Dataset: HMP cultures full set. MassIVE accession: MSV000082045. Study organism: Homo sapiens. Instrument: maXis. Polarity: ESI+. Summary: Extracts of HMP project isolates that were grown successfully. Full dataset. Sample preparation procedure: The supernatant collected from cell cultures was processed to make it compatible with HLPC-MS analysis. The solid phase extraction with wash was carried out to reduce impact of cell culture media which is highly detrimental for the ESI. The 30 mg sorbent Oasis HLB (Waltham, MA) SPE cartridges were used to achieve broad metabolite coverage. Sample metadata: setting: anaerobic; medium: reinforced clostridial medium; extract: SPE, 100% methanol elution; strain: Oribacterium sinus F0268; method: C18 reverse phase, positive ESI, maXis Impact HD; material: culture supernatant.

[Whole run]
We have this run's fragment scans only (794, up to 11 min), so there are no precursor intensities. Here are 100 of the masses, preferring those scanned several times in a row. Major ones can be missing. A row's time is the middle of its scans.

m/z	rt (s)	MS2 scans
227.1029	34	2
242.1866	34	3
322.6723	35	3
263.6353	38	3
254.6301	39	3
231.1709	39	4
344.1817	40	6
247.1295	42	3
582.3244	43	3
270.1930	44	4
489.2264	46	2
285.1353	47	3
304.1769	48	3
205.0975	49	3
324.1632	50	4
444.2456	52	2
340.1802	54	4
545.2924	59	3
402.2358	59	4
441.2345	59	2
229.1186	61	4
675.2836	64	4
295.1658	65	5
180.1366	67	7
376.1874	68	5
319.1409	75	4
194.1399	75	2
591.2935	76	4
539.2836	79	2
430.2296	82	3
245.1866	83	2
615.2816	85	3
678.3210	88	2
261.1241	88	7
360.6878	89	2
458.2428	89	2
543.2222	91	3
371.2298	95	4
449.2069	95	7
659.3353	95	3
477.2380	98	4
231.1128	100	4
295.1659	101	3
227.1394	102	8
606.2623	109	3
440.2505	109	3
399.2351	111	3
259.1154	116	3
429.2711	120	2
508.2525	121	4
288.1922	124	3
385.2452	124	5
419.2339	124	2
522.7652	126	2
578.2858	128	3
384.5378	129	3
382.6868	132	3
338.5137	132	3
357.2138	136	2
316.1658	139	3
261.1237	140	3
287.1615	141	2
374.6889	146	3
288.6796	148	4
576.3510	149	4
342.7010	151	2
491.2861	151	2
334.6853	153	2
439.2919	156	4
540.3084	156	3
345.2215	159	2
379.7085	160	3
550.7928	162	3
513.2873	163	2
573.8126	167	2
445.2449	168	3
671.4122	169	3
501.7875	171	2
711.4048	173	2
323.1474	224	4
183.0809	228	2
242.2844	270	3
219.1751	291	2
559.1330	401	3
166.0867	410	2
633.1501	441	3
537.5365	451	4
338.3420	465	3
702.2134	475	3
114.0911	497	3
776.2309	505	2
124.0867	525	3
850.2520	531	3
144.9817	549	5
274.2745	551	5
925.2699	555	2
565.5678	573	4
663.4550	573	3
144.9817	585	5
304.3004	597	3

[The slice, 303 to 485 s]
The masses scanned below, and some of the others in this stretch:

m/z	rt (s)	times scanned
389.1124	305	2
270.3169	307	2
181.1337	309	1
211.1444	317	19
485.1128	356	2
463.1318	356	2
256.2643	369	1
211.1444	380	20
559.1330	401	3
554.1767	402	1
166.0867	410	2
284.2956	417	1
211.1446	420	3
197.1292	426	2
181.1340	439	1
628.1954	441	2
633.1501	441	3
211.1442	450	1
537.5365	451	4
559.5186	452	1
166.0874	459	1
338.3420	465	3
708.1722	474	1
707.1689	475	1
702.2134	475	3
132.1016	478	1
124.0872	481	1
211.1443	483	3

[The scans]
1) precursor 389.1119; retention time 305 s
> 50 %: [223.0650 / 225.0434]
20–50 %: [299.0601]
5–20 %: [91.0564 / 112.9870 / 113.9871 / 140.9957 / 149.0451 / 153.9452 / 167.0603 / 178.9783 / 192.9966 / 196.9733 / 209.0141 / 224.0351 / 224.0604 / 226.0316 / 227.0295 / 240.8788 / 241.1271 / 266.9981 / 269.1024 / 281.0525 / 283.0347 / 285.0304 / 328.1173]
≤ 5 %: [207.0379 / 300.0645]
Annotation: Likely siloxane background ion. Estimated probability 0.84.

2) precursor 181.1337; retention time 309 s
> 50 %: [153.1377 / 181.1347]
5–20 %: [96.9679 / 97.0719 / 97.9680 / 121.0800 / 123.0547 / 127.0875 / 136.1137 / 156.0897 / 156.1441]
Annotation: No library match. Tentative formulas, best first: C10H17N2O+, score 0.29. Neutral losses: CO to 153.1377. By mass alone: 153.1377 C9H17N2+, 127.0875 C6H11N2O+.

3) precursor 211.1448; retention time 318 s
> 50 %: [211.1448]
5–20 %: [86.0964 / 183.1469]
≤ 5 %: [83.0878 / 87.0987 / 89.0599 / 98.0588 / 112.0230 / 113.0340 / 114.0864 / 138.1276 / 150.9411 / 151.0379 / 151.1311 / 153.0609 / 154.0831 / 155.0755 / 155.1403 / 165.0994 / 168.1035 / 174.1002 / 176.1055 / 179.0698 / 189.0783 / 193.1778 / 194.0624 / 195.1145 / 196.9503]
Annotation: Ion C11H19N2O2+, likely [M+H]+ of C11H18N2O2; structure open.

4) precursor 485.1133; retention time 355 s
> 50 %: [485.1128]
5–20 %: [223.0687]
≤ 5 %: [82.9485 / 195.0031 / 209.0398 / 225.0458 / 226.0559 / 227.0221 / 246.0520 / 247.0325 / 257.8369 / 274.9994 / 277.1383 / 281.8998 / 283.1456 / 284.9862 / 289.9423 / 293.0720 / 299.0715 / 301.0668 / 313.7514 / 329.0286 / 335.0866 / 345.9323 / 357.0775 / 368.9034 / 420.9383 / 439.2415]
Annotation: Best ion formula, uncertain: C23H21F3N2NaO3S+. This ion alone may not settle the call. Estimated probability 0.63.
Peak assignments: 485.1128: C23H21F3N2NaO3S+ precursor | 274.9994: C11H6F3O3S+

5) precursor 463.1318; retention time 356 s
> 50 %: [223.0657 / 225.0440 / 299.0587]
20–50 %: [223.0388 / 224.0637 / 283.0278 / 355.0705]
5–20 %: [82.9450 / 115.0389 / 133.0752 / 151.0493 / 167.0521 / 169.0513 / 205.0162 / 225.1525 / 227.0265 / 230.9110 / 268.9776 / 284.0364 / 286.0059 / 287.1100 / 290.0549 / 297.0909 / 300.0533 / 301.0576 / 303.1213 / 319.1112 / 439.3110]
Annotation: Likely siloxane background ion. Estimated probability 0.69.

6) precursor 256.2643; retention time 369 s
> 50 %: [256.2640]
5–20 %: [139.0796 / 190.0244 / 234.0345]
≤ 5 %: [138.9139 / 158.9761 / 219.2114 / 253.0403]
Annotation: The ion is C16H34NO+. A better scan would help confirm this.

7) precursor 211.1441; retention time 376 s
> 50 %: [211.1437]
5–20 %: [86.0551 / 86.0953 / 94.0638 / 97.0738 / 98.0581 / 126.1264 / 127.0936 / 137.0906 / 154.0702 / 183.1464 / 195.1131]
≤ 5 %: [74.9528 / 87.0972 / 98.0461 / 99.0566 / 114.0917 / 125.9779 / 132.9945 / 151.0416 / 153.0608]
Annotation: The ion is C11H19N2O2+.

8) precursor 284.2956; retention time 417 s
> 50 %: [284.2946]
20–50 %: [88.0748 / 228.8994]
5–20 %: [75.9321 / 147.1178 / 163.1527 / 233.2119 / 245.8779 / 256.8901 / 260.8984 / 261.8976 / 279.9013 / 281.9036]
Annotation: Ion C18H38NO+, likely [M+H]+ of C18H37NO; structure open.

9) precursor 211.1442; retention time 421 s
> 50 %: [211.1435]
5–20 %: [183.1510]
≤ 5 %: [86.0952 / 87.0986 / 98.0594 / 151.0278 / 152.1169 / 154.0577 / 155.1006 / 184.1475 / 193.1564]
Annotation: Ion C11H19N2O2+, likely [M+H]+ of C11H18N2O2; structure open.

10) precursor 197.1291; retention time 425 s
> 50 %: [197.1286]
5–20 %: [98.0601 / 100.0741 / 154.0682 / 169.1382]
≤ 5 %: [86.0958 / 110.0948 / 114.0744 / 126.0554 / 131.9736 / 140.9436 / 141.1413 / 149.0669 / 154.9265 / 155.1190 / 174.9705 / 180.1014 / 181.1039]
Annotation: Ion C10H17N2O2+, likely [M+H]+ of C10H16N2O2; structure open.

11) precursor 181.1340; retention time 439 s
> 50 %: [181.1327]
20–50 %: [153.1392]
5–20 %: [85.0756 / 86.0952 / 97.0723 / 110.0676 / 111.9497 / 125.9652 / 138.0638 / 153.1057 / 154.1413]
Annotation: Ion C10H17N2O+, likely [M+H]+ of C10H16N2O; structure open.

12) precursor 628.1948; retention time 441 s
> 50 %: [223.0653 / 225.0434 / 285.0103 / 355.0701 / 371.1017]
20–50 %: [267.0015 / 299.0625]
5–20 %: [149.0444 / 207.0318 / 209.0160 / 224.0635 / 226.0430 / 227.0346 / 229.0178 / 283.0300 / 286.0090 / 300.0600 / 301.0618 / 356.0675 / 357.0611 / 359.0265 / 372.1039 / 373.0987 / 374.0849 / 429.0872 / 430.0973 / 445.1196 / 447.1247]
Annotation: Likely siloxane background ion. A better scan would help confirm this. Estimated probability 0.93.

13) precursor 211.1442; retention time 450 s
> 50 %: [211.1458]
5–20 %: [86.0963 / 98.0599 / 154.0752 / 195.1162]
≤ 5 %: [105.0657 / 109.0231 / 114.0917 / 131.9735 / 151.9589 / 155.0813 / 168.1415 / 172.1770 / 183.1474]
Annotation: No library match. Formula: undetermined. By mass alone: 114.0917 C6H12NO+, 86.0963 C5H12N+. Often a marker: 86.0963 (leucine or isoleucine immonium); isomers are possible.

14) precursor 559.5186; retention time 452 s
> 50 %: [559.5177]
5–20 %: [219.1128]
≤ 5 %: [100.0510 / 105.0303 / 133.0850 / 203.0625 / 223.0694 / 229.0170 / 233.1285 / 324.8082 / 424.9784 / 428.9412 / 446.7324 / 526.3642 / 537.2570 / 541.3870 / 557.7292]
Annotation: The ion is C34H68N2NaO2+. This ion alone may not settle the call.

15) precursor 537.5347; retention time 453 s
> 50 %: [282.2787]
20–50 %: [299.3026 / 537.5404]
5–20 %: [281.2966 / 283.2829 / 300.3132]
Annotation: [M+H]+ of C34H68N2O2; a weak lead is N-[2-(hexadecanoylamino)ethyl]hexadecanamide, CCCCCCCCCCCCCCCC(=O)NCCNC(=O)CCCCCCCCCCCCCCC or something close to it. Estimated probability 0.63. Likely class: Fatty Acyls. A better scan would help confirm this.
Peak assignments: 299.3026: C18H39N2O+ | 282.2787: C18H36NO+

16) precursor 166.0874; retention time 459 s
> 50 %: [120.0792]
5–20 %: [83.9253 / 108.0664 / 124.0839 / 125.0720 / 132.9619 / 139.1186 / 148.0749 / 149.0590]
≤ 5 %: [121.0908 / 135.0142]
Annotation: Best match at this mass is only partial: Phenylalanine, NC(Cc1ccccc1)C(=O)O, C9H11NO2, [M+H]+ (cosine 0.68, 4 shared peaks). Tentative formulas, best first: C9H12NO2+, score 0.89. Top candidate: [M+H]+ of C9H11NO2. If C9H12NO2+: fragments: 149.0590 C9H9O2+, 148.0749 C9H10NO+, 120.0792 C8H10N+.

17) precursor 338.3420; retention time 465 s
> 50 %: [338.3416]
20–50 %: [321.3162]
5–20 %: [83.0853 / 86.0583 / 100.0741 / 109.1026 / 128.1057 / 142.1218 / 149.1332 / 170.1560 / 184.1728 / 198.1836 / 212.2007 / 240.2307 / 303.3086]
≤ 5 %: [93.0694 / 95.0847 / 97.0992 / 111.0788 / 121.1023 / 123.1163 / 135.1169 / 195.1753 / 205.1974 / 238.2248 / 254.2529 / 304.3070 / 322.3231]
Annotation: Tentatively the lipid FA 22:1 amide (C22H43NO, [M+H]+).

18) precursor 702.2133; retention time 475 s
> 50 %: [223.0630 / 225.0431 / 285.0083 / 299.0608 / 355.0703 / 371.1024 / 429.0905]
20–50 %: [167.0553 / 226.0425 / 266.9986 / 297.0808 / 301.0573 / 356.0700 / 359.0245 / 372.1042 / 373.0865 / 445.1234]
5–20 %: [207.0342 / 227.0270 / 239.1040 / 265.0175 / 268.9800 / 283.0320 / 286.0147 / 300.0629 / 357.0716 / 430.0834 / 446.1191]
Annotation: Likely siloxane background ion. Estimated probability 0.95.

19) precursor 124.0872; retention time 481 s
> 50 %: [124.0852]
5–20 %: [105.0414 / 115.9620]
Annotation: The ion is C6H10N3+. A better scan would help confirm this.

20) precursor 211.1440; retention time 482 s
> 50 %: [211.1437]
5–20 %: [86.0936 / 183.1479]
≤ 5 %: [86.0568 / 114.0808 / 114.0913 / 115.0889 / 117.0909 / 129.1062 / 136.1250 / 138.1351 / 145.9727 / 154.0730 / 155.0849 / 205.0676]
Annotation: Ion C11H19N2O2+, likely [M+H]+ of C11H18N2O2; structure open.

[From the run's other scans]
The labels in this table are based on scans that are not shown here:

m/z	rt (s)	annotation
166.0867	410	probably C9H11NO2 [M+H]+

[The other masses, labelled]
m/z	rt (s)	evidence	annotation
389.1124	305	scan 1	probably a siloxane background ion
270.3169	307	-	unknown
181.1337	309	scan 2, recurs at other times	unknown (perhaps background, or a peak's tail)
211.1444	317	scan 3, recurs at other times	probably C11H18N2O2 [M+H]+ (perhaps background, or a peak's tail)
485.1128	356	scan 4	tentatively C23H21F3N2NaO3S+
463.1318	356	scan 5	probably a siloxane background ion
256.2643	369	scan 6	probably C16H34NO+
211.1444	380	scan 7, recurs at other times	probably C11H19N2O2+ (perhaps background, or a peak's tail)
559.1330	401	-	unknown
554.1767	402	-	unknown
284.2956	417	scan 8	probably C18H37NO [M+H]+
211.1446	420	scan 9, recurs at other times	probably C11H18N2O2 [M+H]+ (perhaps background, or a peak's tail)
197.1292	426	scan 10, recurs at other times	probably C10H16N2O2 [M+H]+ (perhaps background, or a peak's tail)
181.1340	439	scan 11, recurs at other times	probably C10H16N2O [M+H]+ (perhaps background, or a peak's tail)
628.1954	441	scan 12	probably a siloxane background ion
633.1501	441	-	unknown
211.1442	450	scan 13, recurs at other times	unknown (perhaps background, or a peak's tail)
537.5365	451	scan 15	tentatively N-[2-(hexadecanoylamino)ethyl]hexadecanamide or an isomer, C34H68N2O2 [M+H]+, usually a lab contaminant
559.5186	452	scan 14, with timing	probably [M+Na]+ of the molecule that gives 537.5365 (tentatively N-[2-(hexadecanoylamino)ethyl]hexadecanamide or an isomer), usually a lab contaminant
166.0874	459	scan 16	unknown
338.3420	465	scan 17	tentatively FA 22:1 amide, C22H43NO [M+H]+, usually a lab contaminant
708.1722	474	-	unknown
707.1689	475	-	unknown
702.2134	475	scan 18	probably a siloxane background ion
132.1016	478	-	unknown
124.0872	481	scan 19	probably C6H10N3+
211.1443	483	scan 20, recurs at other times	probably C11H18N2O2 [M+H]+ (perhaps background, or a peak's tail)

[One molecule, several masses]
- At 451 s, 2 masses probably come from one molecule, tentatively N-[2-(hexadecanoylamino)ethyl]hexadecanamide or an isomer (C34H68N2O2), usually a lab contaminant: 537.5365 [M+H]+ and 559.5186 [M+Na]+.